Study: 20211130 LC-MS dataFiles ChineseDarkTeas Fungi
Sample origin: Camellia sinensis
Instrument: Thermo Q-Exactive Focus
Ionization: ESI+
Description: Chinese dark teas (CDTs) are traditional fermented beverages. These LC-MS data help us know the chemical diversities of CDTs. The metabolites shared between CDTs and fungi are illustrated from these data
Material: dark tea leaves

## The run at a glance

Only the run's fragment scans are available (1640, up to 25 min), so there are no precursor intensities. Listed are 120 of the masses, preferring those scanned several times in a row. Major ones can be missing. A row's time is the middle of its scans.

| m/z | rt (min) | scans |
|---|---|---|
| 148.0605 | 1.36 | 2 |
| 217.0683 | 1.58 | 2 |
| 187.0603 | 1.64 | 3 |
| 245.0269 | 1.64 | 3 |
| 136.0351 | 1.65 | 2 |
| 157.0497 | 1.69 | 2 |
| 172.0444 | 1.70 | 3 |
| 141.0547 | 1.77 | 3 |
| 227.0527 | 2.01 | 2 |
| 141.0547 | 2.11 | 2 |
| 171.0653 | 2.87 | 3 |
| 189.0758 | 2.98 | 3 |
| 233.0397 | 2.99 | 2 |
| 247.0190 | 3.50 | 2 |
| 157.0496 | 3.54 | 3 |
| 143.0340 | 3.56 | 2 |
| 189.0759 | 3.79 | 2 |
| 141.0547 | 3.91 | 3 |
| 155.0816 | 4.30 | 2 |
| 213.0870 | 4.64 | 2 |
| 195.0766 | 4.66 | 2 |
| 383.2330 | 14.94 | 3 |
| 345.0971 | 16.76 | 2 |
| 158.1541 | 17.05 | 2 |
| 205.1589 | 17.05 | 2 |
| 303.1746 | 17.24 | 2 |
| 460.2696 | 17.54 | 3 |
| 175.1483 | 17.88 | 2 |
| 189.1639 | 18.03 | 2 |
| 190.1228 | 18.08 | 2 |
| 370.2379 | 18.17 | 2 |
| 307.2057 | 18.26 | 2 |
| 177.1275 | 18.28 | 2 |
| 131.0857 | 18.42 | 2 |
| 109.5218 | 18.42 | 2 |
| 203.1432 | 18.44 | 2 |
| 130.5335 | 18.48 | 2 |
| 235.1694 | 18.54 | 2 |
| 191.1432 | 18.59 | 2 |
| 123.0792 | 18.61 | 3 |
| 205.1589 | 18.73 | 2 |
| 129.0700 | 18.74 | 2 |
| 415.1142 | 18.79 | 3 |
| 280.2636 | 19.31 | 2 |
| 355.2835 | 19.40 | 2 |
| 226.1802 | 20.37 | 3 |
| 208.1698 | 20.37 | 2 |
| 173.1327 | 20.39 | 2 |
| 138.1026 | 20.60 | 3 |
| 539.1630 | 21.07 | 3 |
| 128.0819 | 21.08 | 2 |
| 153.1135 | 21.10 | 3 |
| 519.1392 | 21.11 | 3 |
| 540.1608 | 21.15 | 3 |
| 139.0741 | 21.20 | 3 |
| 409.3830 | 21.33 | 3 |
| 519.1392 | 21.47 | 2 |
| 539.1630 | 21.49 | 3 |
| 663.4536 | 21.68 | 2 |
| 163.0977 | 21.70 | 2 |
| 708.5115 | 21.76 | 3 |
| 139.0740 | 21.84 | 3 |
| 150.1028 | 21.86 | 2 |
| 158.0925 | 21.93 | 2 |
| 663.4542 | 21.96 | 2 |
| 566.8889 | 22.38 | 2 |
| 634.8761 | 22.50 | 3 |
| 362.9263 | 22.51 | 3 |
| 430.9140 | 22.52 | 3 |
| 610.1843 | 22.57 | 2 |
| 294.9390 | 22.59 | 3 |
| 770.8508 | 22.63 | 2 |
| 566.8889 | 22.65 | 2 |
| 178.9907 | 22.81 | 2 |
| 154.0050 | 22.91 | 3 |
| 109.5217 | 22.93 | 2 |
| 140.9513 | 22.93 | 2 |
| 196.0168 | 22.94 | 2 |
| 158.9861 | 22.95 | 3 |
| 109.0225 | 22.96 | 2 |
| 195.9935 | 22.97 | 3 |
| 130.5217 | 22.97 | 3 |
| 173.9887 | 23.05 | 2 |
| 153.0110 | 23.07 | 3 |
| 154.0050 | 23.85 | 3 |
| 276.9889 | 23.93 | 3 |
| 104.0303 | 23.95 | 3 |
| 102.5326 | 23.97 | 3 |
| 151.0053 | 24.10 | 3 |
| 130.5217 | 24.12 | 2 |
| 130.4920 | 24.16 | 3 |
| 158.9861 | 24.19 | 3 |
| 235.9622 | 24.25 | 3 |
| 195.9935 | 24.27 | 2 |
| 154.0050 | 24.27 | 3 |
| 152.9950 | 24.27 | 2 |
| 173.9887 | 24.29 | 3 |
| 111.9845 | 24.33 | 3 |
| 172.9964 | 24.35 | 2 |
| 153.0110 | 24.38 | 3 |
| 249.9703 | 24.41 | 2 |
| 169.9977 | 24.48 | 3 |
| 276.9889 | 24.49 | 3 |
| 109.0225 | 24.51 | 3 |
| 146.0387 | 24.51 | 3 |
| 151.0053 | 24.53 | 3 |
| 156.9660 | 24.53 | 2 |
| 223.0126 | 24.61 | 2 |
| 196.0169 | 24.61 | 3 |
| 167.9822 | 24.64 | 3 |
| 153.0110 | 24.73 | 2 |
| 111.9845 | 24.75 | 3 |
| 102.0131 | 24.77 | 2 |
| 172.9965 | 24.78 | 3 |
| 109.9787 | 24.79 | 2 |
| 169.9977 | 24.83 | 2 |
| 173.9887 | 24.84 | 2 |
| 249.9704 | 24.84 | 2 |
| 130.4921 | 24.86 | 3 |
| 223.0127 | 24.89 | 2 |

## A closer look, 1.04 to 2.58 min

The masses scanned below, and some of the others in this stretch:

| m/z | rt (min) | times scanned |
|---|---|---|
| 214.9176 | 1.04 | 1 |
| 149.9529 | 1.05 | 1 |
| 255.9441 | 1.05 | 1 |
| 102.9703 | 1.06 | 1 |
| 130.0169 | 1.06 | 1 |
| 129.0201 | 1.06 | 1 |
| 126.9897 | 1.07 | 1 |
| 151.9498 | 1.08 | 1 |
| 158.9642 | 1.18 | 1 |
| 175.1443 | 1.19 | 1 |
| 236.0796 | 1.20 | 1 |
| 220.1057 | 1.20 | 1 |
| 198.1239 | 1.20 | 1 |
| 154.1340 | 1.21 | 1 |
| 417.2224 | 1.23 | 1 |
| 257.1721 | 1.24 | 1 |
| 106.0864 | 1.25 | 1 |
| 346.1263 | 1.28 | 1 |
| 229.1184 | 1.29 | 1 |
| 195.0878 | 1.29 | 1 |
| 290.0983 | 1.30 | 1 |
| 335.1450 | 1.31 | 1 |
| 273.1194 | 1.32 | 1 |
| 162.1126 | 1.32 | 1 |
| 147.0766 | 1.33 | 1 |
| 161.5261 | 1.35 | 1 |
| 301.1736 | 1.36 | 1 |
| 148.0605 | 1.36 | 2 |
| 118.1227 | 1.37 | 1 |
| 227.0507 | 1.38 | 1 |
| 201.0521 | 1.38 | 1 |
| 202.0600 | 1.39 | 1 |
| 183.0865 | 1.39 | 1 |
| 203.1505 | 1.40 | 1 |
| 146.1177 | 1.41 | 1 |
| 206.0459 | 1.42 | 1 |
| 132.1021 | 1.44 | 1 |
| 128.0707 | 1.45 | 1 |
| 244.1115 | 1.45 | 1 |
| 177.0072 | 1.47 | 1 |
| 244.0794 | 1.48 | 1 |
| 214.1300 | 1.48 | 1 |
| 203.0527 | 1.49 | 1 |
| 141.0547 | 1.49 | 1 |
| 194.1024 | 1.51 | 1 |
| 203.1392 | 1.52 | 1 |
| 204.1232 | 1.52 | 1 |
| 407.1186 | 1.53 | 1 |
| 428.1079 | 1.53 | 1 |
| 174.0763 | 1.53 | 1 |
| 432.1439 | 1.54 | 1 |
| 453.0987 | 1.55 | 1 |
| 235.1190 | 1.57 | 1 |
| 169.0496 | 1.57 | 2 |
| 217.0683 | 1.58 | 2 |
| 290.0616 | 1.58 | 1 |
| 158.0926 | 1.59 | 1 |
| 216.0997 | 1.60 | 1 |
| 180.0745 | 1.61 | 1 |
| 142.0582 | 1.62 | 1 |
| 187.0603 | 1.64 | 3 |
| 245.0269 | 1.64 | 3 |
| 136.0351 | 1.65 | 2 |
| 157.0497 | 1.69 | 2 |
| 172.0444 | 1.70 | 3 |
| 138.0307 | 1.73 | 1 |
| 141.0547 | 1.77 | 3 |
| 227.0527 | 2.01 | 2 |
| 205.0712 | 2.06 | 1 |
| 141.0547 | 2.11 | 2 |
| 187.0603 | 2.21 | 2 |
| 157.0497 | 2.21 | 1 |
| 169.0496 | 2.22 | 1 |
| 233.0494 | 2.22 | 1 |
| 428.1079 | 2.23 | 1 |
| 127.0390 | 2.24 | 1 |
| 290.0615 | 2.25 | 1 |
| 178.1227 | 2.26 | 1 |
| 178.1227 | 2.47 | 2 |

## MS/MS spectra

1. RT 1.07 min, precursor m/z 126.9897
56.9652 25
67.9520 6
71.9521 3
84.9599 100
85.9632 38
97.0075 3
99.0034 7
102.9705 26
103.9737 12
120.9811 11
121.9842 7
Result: Reads as inorganic or metal-containing ion. (p = 0.80)

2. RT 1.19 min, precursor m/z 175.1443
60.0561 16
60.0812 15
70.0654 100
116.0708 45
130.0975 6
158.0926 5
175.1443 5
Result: Ion formula C8H19N2O2+; adduct and structure open. (p = 1.00).
Peak formulas, by exact mass: 60.0812 C3H10N+ (C5H9NO2 lost); 70.0654 C4H8N+ (C4H11NO2 lost); 116.0708 C5H10NO2+ (C3H9N lost); 175.1443 C8H19N2O2+ precursor

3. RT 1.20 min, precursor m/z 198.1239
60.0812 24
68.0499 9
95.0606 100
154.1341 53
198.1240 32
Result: [M+H]+ of C9H15N3O2, probably Hercynine, C[N+](C)(C)C(Cc1cnc[nH]1)C(=O)[O-]. (p = 0.71).
Candidates for C9H15N3O2 [M+H]+, with the chance of each: Hercynine, C[N+](C)(C)C(Cc1cnc[nH]1)C(=O)[O-]: 71%; none of these: 29%
Peak formulas, by exact mass: 60.0812 C3H10N+ protonated trimethylamine; 68.0499 C4H6N+ (C5H10N2O2 lost); 95.0606 C5H7N2+ (C4H9NO2 lost); 154.1341 C8H16N3+ (CO2 lost); 198.1240 C9H16N3O2+ precursor

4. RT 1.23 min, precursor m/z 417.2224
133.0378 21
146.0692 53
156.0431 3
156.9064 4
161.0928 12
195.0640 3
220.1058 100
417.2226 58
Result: Elutes with scan 3, and together they fit one molecule, C9H15N3O2, as [M+H]+ there and [2M+Na]+ here. So this ion is probably C18H30N6NaO4+.
Peak formulas, by exact mass: 133.0378 C5H6N2NaO+; 146.0692 C6H9N3Na+; 161.0928 C6H13N2O3+; 220.1058 C9H15N3NaO2+ (C9H15N3O2 lost); 417.2226 C18H30N6NaO4+ precursor

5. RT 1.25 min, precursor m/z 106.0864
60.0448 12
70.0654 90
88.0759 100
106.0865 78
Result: C4H11NO2, seen as [M+H]+; assigned to Diethanolamine, OCCNCCO. (p = 0.92).
Candidates for C4H11NO2 [M+H]+, with the chance of each: Diethanolamine, OCCNCCO: 92%; none of these: 8%
Peak formulas, by exact mass: 60.0448 C2H6NO+ (C2H6O lost); 70.0654 C4H8N+ (2 H2O lost); 88.0759 C4H10NO+ (H2O lost); 106.0865 C4H12NO2+ precursor

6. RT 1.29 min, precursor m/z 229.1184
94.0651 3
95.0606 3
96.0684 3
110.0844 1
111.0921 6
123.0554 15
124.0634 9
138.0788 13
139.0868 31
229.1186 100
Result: Ion formula probably C10H17N2O4+. (p = 0.73).
Peak formulas, by exact mass: 94.0651 C6H8N+ (C4H9NO4 lost); 95.0606 C5H7N2+ (C5H10O4 lost); 111.0921 C6H11N2+ (C4H6O4 lost); 123.0554 C6H7N2O+ (C4H10O3 lost); 124.0634 C6H8N2O+•; 138.0788 C7H10N2O+•; 139.0868 C7H11N2O+ (C3H6O3 lost); 229.1186 C10H17N2O4+ precursor

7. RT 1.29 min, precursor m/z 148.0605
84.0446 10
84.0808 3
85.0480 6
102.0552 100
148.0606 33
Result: Ion C5H10NO4+, likely [M+H]+ of C5H9NO4; structure open. (p = 0.90).
Candidates for C5H9NO4 [M+H]+, with the chance of each: threo-beta-Methylaspartic acid, CC(C(=O)O)C(N)C(=O)O: 13%; 4-Hydroxyglutamate semialdehyde, NC(CC(O)C=O)C(=O)O: 6%; glutamic acid, NC(CCC(=O)O)C(=O)O: 5%; none of these: 76%
Peak formulas, by exact mass: 84.0446 C4H6NO+ (CH2O2 + H2O lost); 102.0552 C4H8NO2+ (CH2O2 lost); 148.0606 C5H10NO4+ precursor

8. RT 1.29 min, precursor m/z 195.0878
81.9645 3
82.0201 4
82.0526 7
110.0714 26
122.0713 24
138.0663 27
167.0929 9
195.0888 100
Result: Ion formula C8H11N4O2+; adduct and structure open. (p = 1.00).
Peak formulas, by exact mass: 110.0714 C5H8N3+ (C3H3NO2 lost); 122.0713 C6H8N3+ (C2H3NO2 lost); 138.0663 C6H8N3O+ (C2H3NO lost); 167.0929 C7H11N4O+ (CO lost); 195.0888 C8H11N4O2+ precursor

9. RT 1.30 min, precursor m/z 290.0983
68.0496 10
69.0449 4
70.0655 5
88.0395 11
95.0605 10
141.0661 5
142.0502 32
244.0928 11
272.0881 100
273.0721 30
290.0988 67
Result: Ion formula C10H16N3O7+; adduct and structure open. (p = 0.98).
Peak formulas, by exact mass: 68.0496 C4H6N+; 70.0655 C4H8N+; 88.0395 C3H6NO2+; 95.0605 C5H7N2+ (C5H9NO7 lost); 141.0661 C6H9N2O2+ (C4H7NO5 lost); 142.0502 C6H8NO3+ (C4H8N2O4 lost); 244.0928 C9H14N3O5+ (CH2O2 lost); 272.0881 C10H14N3O6+ (H2O lost); 273.0721 C10H13N2O7+ (NH3 lost); 290.0988 C10H16N3O7+ precursor

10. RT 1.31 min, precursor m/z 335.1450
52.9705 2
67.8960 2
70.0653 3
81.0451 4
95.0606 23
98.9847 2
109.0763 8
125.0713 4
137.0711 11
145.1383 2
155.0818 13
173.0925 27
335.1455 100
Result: Ion C13H23N2O8+, likely [M+H]+ of C13H22N2O8; structure open. (p = 0.88).
Peak formulas, by exact mass: 70.0653 C4H8N+; 81.0451 C4H5N2+; 95.0606 C5H7N2+; 109.0763 C6H9N2+; 125.0713 C6H9N2O+; 137.0711 C7H9N2O+ (C6H14O7 lost); 155.0818 C7H11N2O2+ (C6H12O6 lost); 173.0925 C7H13N2O3+ (C6H10O5 lost); 335.1455 C13H23N2O8+ precursor

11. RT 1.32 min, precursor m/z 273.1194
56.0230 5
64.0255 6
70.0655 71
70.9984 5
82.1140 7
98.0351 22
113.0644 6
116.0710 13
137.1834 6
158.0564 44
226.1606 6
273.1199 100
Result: Ion C10H17N4O5+, likely [M+H]+ of C10H16N4O5; structure open. (p = 0.92). Likely class: Carboxylic acids and derivatives.
Candidates for C10H16N4O5 [M+H]+, with the chance of each: NC(CCCN=C1NC(=O)C(CC(=O)O)N1)C(=O)O (in silico): 21%; none of these: 79%
Peak formulas, by exact mass: 70.0655 C4H8N+; 98.0351 C3H4N3O+ (C7H13NO4 lost); 116.0710 C5H10NO2+ (C5H7N3O3 lost); 158.0564 C5H8N3O3+ (C5H9NO2 lost); 273.1199 C10H17N4O5+ precursor

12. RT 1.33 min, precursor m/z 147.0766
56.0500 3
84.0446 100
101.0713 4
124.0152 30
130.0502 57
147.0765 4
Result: Level 2: Glutamine | C5H10N2O3 | [M+H]+ | OC(=O)C(N)CCC(=N)O.
Peak formulas, by exact mass: 56.0500 C3H6N+ (C2H5NO3 lost); 84.0446 C4H6NO+ (CH5NO2 lost); 101.0713 C4H9N2O+ (CH2O2 lost); 130.0502 C5H8NO3+ (NH3 lost); 147.0765 C5H11N2O3+ precursor

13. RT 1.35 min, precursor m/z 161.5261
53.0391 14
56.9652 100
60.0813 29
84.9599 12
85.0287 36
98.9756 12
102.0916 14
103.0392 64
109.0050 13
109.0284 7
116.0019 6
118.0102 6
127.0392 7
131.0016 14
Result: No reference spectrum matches. No confident formula.

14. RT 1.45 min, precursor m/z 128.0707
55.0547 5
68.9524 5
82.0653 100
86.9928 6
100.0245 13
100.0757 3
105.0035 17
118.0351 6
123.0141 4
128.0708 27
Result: Ion C6H10NO2+, likely [M+H]+ of C6H9NO2; structure open. (p = 0.82).
Candidates for C6H9NO2 [M+H]+, with the chance of each: 2,3,4,5-tetrahydropyridine-2-carboxylic acid, O=C(O)C1CCCC=N1: 15%; none of these: 85%
Peak formulas, by exact mass: 55.0547 C4H7+ (C2H3NO2 lost); 82.0653 C5H8N+ (CH2O2 lost); 128.0708 C6H10NO2+ precursor

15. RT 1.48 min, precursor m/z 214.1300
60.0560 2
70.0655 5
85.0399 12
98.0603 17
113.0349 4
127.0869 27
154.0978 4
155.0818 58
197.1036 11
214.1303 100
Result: Ion C8H16N5O2+, likely [M+H]+ of C8H15N5O2; structure open. (p = 1.00).
Candidates for C8H15N5O2 [M+H]+, with the chance of each: 2-[3-[(2S)-3,6-dioxopiperazin-2-yl]propyl]guanidine, NC(N)=NCCCC1NC(=O)CNC1=O: 46%; none of these: 54%
Peak formulas, by exact mass: 70.0655 C4H8N+ (C4H8N4O2 lost); 85.0399 C3H5N2O+ (C5H11N3O lost); 98.0603 C5H8NO+ (C3H8N4O lost); 113.0349 C4H5N2O2+ (C4H11N3 lost); 127.0869 C6H11N2O+ (C2H5N3O lost); 154.0978 C7H12N3O+ (CH4N2O lost); 155.0818 C7H11N2O2+ (CH5N3 lost); 197.1036 C8H13N4O2+ (NH3 lost); 214.1303 C8H16N5O2+ precursor

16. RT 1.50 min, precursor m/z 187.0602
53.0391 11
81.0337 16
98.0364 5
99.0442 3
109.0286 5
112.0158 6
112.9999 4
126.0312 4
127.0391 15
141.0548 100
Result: Ion formula C8H11O5+; adduct and structure open. (p = 1.00).
Peak formulas, by exact mass: 53.0391 C4H5+ (C4H6O5 lost); 81.0337 C5H5O+ (C3H6O4 lost); 109.0286 C6H5O2+ (C2H6O3 lost); 127.0391 C6H7O3+ (C2H4O2 lost); 141.0548 C7H9O3+ (CH2O2 lost)

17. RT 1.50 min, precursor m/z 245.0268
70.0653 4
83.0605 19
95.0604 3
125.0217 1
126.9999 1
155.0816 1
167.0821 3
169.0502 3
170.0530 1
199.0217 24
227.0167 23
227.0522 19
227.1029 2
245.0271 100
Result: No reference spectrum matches. No confident formula. Neutral losses: H2O to 227.0167, CH2O2 to 199.0217.

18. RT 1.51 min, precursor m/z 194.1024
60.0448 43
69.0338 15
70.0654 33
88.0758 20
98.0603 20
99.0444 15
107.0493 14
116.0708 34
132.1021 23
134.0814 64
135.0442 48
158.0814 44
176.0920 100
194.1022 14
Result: Ion C7H16NO5+, likely [M+H]+ of C7H15NO5; structure open. (p = 0.97).
Candidates for C7H15NO5 [M+H]+, with the chance of each: N-[(2S,3R,4R)-1,3,4,5-tetrahydroxypentan-2-yl]acetamide, CC(=O)NC(CO)C(O)C(O)CO: 35%; N-[(2R,3S,4R)-2,3,4,5-tetrahydroxypentyl]acetamide, CC(=O)NCC(O)C(O)C(O)CO (in silico): 3%; none of these: 62%
Peak formulas, by exact mass: 60.0448 C2H6NO+ (C5H10O4 lost); 69.0338 C4H5O+; 70.0654 C4H8N+ (C3H8O5 lost); 88.0758 C4H10NO+ (C3H6O4 lost); 98.0603 C5H8NO+; 99.0444 C5H7O2+; 116.0708 C5H10NO2+ (C2H6O3 lost); 132.1021 C6H14NO2+ (CH2O3 lost); 134.0814 C5H12NO3+ (C2H4O2 lost); 158.0814 C7H12NO3+ (2 H2O lost); 176.0920 C7H14NO4+ (H2O lost); 194.1022 C7H16NO5+ precursor

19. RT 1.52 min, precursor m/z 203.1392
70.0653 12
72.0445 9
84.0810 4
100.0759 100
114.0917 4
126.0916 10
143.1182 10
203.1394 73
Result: Ion formula C9H19N2O3+; adduct and structure open. (p = 1.00). Likely class: Carboxylic acids and derivatives.
Peak formulas, by exact mass: 70.0653 C4H8N+ (C5H11NO3 lost); 72.0445 C3H6NO+ (C6H13NO2 lost); 100.0759 C5H10NO+ (C4H9NO2 lost); 114.0917 C6H12NO+ (C3H7NO2 lost); 126.0916 C7H12NO+ (C2H7NO2 lost); 143.1182 C7H15N2O+ (C2H4O2 lost); 203.1394 C9H19N2O3+ precursor

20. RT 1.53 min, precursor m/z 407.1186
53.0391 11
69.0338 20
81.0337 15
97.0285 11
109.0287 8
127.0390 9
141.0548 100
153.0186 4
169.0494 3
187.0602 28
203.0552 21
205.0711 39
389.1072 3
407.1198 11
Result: Ion formula probably C16H23O12+. (p = 0.58).
Peak formulas, by exact mass: 53.0391 C4H5+; 69.0338 C4H5O+; 81.0337 C5H5O+; 97.0285 C5H5O2+; 109.0287 C6H5O2+; 127.0390 C6H7O3+; 141.0548 C7H9O3+; 187.0602 C8H11O5+; 203.0552 C8H11O6+; 205.0711 C8H13O6+; 407.1198 C16H23O12+ precursor

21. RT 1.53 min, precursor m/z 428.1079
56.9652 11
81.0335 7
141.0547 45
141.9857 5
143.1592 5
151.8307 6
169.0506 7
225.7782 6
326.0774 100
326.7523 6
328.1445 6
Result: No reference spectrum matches. Tentative formulas, best first: C23H23ClNO3S+, score 0.13. By mass alone: 141.0547 C7H9O3+, 81.0335 C5H5O+.

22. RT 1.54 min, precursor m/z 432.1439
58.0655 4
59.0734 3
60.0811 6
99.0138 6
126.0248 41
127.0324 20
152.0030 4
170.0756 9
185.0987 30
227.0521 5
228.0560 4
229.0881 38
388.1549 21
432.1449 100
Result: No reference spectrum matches. Tentative formulas, best first: C17H26N3O8S+, score 0.35. Neutral losses: CO2 to 388.1549. By mass alone: 60.0811 C3H10N+, 58.0655 C3H8N+.

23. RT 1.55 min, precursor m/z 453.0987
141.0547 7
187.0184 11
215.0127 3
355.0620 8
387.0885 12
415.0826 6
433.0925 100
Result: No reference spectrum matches. No confident formula. Neutral losses: HF to 433.0925. By mass alone: 141.0547 C7H9O3+.

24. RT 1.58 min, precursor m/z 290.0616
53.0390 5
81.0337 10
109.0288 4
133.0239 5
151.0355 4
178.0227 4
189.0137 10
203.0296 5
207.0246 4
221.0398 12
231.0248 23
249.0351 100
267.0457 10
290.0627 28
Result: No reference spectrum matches. Tentative formulas, best first: C9H12N3O8+, score 0.52. If right, neutral C9H11N3O8, [M+H]+. Assuming C9H12N3O8+: assigned ions: 249.0351 C7H9N2O8+, 231.0248 C7H7N2O7+, 207.0246 C5H7N2O7+, 203.0296 C6H7N2O6+, 189.0137 C5H5N2O6+, 151.0355 C3H7N2O5+, 133.0239 C3H5N2O4+, 109.0288 C6H5O2+, 81.0337 C5H5O+, 53.0390 C4H5+.

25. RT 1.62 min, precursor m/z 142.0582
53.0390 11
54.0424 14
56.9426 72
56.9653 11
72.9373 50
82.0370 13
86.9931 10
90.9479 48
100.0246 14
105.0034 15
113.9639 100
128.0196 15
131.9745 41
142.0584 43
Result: Ion formula probably C7H9O3+. What was isolated is the M+1 isotope of that ion.

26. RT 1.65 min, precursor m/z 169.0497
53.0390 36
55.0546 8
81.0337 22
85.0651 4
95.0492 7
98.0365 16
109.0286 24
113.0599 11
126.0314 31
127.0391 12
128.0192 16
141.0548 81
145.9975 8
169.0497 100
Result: Ion formula C8H9O4+; adduct and structure open. (p = 1.00).
Peak formulas, by exact mass: 53.0390 C4H5+ (C4H4O4 lost); 55.0546 C4H7+ (C4H2O4 lost); 81.0337 C5H5O+ (C3H4O3 lost); 85.0651 C5H9O+ (C3O3 lost); 95.0492 C6H7O+ (C2H2O3 lost); 109.0286 C6H5O2+ (C2H4O2 lost); 113.0599 C6H9O2+ (C2O2 lost); 126.0314 C6H6O3+•; 127.0391 C6H7O3+ (C2H2O lost); 141.0548 C7H9O3+ (CO lost); 169.0497 C8H9O4+ precursor

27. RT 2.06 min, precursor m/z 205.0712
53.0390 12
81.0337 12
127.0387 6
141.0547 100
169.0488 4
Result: Ion C8H13O6+, likely [M+H]+ of C8H12O6; structure open. (p = 0.73).
Peak formulas, by exact mass: 53.0390 C4H5+ (C4H8O6 lost); 81.0337 C5H5O+ (C3H8O5 lost); 127.0387 C6H7O3+ (C2H6O3 lost); 141.0547 C7H9O3+ (CH2O2 + H2O lost)

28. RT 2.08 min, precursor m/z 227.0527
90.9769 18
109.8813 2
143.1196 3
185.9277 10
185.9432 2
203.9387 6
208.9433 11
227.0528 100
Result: Appears at about the same time as scan 27, and the two masses fit one molecule, C8H12O6, as [M+H]+ there and [M+Na]+ here. The ion is then C8H12NaO6+.

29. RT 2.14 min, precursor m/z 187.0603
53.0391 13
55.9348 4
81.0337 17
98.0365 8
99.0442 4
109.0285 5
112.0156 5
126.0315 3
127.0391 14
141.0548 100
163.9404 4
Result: Level 3: related to the [M+H]+ ion of Penicillic acid, C=C(C)C(=O)C(=CC(=O)O)OC, with +O (+15.9949 Da). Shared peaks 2, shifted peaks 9. Likely C8H10O5, observed as [M+H]+. Treat the relationship as a lead only.
Peak formulas, by exact mass: 81.0337 C5H5O+ (C3H6O4 lost); 99.0442 C5H7O2+ (C3H4O3 lost); 109.0285 C6H5O2+ (C2H6O3 lost); 127.0391 C6H7O3+ (C2H4O2 lost); 141.0548 C7H9O3+ (CH2O2 lost)

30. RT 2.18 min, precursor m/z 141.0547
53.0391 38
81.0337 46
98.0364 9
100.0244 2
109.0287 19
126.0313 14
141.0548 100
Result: Ion formula C7H9O3+; adduct and structure open. (p = 1.00).
Peak formulas, by exact mass: 53.0391 C4H5+ (C3H4O3 lost); 81.0337 C5H5O+ (C2H4O2 lost); 109.0287 C6H5O2+ (CH4O lost); 126.0313 C6H6O3+•; 141.0548 C7H9O3+ precursor

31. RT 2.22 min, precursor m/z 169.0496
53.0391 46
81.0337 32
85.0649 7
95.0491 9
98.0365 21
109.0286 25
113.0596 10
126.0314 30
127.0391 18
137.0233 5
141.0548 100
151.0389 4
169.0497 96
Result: Elutes with scan 29, and the two masses fit one molecule, C8H10O5, as [M+H]+ there and [M+H-H2O]+ here. That would make the ion C8H9O4+.
Peak formulas, by exact mass: 53.0391 C4H5+ (C4H4O4 lost); 81.0337 C5H5O+ (C3H4O3 lost); 85.0649 C5H9O+ (C3O3 lost); 95.0491 C6H7O+ (C2H2O3 lost); 109.0286 C6H5O2+ (C2H4O2 lost); 113.0596 C6H9O2+ (C2O2 lost); 126.0314 C6H6O3+•; 127.0391 C6H7O3+ (C2H2O lost); 137.0233 C7H5O3+ (CH4O lost); 141.0548 C7H9O3+ (CO lost); 151.0389 C8H7O3+ (H2O lost); 169.0497 C8H9O4+ precursor

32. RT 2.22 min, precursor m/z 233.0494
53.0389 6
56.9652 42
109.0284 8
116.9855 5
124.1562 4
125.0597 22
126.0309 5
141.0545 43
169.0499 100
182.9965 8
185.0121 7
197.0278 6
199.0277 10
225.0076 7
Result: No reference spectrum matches. No confident formula. By mass alone: 169.0499 C8H9O4+, 141.0545 C7H9O3+, 125.0597 C7H9O2+, 109.0284 C6H5O2+, 53.0389 C4H5+.

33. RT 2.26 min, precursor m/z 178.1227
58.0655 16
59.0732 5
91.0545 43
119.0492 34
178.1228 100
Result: Ion formula C11H16NO+; adduct and structure open. (p = 1.00).
Candidates for C11H16NO [M]+, with the chance of each: (3-formylphenyl)methyl-trimethylazanium, C[N+](C)(C)Cc1cccc(C=O)c1: 34%; (2-formylphenyl)methyl-trimethylazanium, C[N+](C)(C)Cc1ccccc1C=O: 27%; trimethyl(phenacyl)azanium, C[N+](C)(C)CC(=O)c1ccccc1: 16%; (4-formylphenyl)methyl-trimethylazanium, C[N+](C)(C)Cc1ccc(C=O)cc1: 4%; none of these: 19%
Peak formulas, by exact mass: 58.0655 C3H8N+ (C8H8O lost); 91.0545 C7H7+ (C4H9NO lost); 119.0492 C8H7O+ (C3H9N lost); 178.1228 C11H16NO+ precursor

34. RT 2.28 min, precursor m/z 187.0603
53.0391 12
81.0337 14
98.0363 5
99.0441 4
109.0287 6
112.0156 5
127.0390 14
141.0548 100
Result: Ion C8H11O5+, likely [M+H]+ of C8H10O5; structure open. (p = 0.89).
Peak formulas, by exact mass: 53.0391 C4H5+ (C4H6O5 lost); 81.0337 C5H5O+ (C3H6O4 lost); 99.0441 C5H7O2+ (C3H4O3 lost); 109.0287 C6H5O2+ (C2H6O3 lost); 127.0390 C6H7O3+ (C2H4O2 lost); 141.0548 C7H9O3+ (CH2O2 lost)

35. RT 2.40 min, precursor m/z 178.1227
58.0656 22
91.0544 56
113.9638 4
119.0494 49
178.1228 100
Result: Ion formula C11H16NO+; adduct and structure open. (p = 1.00).
Candidates for C11H16NO [M]+, with the chance of each: (3-formylphenyl)methyl-trimethylazanium, C[N+](C)(C)Cc1cccc(C=O)c1: 34%; (2-formylphenyl)methyl-trimethylazanium, C[N+](C)(C)Cc1ccccc1C=O: 27%; trimethyl(phenacyl)azanium, C[N+](C)(C)CC(=O)c1ccccc1: 16%; (4-formylphenyl)methyl-trimethylazanium, C[N+](C)(C)Cc1ccc(C=O)cc1: 4%; none of these: 19%
Peak formulas, by exact mass: 58.0656 C3H8N+ (C8H8O lost); 91.0544 C7H7+ (C4H9NO lost); 119.0494 C8H7O+ (C3H9N lost); 178.1228 C11H16NO+ precursor

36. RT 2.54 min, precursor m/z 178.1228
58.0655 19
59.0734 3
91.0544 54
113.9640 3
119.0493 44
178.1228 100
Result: Ion formula C11H16NO+; adduct and structure open. (p = 1.00).
Candidates for C11H16NO [M]+, with the chance of each: (3-formylphenyl)methyl-trimethylazanium, C[N+](C)(C)Cc1cccc(C=O)c1: 34%; (2-formylphenyl)methyl-trimethylazanium, C[N+](C)(C)Cc1ccccc1C=O: 27%; trimethyl(phenacyl)azanium, C[N+](C)(C)CC(=O)c1ccccc1: 16%; (4-formylphenyl)methyl-trimethylazanium, C[N+](C)(C)Cc1ccc(C=O)cc1: 4%; none of these: 19%
Peak formulas, by exact mass: 58.0655 C3H8N+ (C8H8O lost); 91.0544 C7H7+ (C4H9NO lost); 119.0493 C8H7O+ (C3H9N lost); 178.1228 C11H16NO+ precursor

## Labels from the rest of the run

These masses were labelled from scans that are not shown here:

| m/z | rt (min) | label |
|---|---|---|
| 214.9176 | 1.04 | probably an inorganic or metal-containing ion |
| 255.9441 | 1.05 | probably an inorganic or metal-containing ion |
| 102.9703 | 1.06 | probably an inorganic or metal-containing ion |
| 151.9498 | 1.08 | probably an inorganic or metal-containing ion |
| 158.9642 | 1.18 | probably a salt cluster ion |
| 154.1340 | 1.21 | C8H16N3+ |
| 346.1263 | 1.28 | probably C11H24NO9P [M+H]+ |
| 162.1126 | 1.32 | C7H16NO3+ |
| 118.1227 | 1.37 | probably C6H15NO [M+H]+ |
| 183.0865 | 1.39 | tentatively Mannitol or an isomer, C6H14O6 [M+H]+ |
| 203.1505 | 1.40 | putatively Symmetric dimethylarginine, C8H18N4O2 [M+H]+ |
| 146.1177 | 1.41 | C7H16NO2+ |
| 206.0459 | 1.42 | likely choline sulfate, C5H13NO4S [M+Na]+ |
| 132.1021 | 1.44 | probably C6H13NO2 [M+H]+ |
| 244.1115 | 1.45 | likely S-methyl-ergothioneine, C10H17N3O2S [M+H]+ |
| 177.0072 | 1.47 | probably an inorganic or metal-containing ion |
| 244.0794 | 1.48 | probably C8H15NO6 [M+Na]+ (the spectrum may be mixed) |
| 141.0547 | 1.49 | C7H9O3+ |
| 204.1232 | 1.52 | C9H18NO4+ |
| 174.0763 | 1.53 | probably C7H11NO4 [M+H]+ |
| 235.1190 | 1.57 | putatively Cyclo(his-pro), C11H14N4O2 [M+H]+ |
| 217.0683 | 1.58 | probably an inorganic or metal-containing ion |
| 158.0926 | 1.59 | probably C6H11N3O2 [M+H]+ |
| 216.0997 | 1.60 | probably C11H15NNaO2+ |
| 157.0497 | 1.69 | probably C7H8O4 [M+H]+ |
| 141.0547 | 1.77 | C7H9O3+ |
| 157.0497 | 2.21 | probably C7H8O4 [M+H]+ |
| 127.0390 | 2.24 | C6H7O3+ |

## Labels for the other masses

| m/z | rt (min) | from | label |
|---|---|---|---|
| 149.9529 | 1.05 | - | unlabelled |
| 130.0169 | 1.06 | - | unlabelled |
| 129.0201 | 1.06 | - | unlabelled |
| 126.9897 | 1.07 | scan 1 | probably an inorganic or metal-containing ion |
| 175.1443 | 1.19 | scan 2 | C8H19N2O2+ |
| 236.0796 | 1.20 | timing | probably [M+K]+ of the molecule that gives 198.1239 (likely Hercynine) |
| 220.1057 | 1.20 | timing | probably [M+Na]+ of the molecule that gives 198.1239 (likely Hercynine) |
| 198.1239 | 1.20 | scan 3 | likely Hercynine, C9H15N3O2 [M+H]+ |
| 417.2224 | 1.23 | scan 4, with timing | probably [2M+Na]+ of the molecule that gives 198.1239 (likely Hercynine) |
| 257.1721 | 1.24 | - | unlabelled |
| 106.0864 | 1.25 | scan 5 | Diethanolamine, C4H11NO2 [M+H]+, usually a lab contaminant |
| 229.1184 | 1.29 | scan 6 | tentatively C10H17N2O4+ |
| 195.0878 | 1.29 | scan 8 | C8H11N4O2+ |
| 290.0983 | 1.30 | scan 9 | C10H16N3O7+ |
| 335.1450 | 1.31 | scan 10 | probably C13H22N2O8 [M+H]+ |
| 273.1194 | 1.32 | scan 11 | probably C10H16N4O5 [M+H]+ |
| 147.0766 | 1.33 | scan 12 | putatively Glutamine, C5H10N2O3 [M+H]+ |
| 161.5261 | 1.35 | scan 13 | unlabelled |
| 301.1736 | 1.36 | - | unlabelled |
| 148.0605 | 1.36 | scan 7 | probably C5H9NO4 [M+H]+ |
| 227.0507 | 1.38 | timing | probably [M+2Na-H]+ of the molecule that gives 183.0865 (tentatively Mannitol or an isomer) |
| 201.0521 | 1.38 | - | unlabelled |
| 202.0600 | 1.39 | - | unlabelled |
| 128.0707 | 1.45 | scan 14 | probably C6H9NO2 [M+H]+ |
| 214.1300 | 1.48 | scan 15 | probably C8H15N5O2 [M+H]+ |
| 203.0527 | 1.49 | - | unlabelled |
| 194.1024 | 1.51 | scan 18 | probably C7H15NO5 [M+H]+ |
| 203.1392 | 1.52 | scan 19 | C9H19N2O3+ |
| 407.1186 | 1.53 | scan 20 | tentatively C16H23O12+ |
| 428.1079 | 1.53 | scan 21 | unlabelled |
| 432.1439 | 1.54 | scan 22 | unlabelled |
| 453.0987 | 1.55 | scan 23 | unlabelled |
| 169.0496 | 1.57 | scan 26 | C8H9O4+ |
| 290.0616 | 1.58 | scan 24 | unlabelled |
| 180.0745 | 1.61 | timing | probably [M+Na]+ of the molecule that gives 158.0926 (C6H11N3O2) |
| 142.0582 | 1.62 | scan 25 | perhaps an isotope peak of C7H9O3+ |
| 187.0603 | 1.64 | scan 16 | C8H11O5+ |
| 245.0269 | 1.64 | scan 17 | unlabelled |
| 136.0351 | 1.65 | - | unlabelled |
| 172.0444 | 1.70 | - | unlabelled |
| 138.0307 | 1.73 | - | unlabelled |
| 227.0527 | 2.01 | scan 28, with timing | probably [M+Na]+ of the molecule that gives 205.0712 (C8H12O6) |
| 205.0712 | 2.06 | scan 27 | probably C8H12O6 [M+H]+ |
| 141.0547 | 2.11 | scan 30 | C7H9O3+ |
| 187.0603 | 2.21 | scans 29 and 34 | probably C8H10O5 [M+H]+ |
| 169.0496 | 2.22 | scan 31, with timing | probably [M+H-H2O]+ of the molecule that gives 187.0603 (C8H10O5) |
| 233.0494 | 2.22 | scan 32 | unlabelled |
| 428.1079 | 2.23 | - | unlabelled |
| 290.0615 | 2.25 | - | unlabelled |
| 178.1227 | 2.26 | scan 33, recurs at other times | C11H16NO+ (perhaps background, or a peak's tail) |
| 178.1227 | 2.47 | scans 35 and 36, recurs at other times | C11H16NO+ (perhaps background, or a peak's tail) |

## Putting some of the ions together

- At 1.20 min, 4 masses probably come from one molecule, likely Hercynine (C9H15N3O2): 198.1239 [M+H]+, 220.1057 [M+Na]+, 236.0796 [M+K]+ and 417.2224 [2M+Na]+.
- At 1.39 min, 2 masses probably come from one molecule, tentatively Mannitol or an isomer (C6H14O6): 183.0865 [M+H]+ and 227.0507 [M+2Na-H]+.
- At 1.59 min, 2 masses probably come from one molecule, C6H11N3O2: 158.0926 [M+H]+ and 180.0745 [M+Na]+.
- At 2.06 min, 2 masses probably come from one molecule, C8H12O6: 205.0712 [M+H]+ and 227.0527 [M+Na]+.
- At 2.21 min, 2 masses probably come from one molecule, C8H10O5: 187.0603 [M+H]+ and 169.0496 [M+H-H2O]+.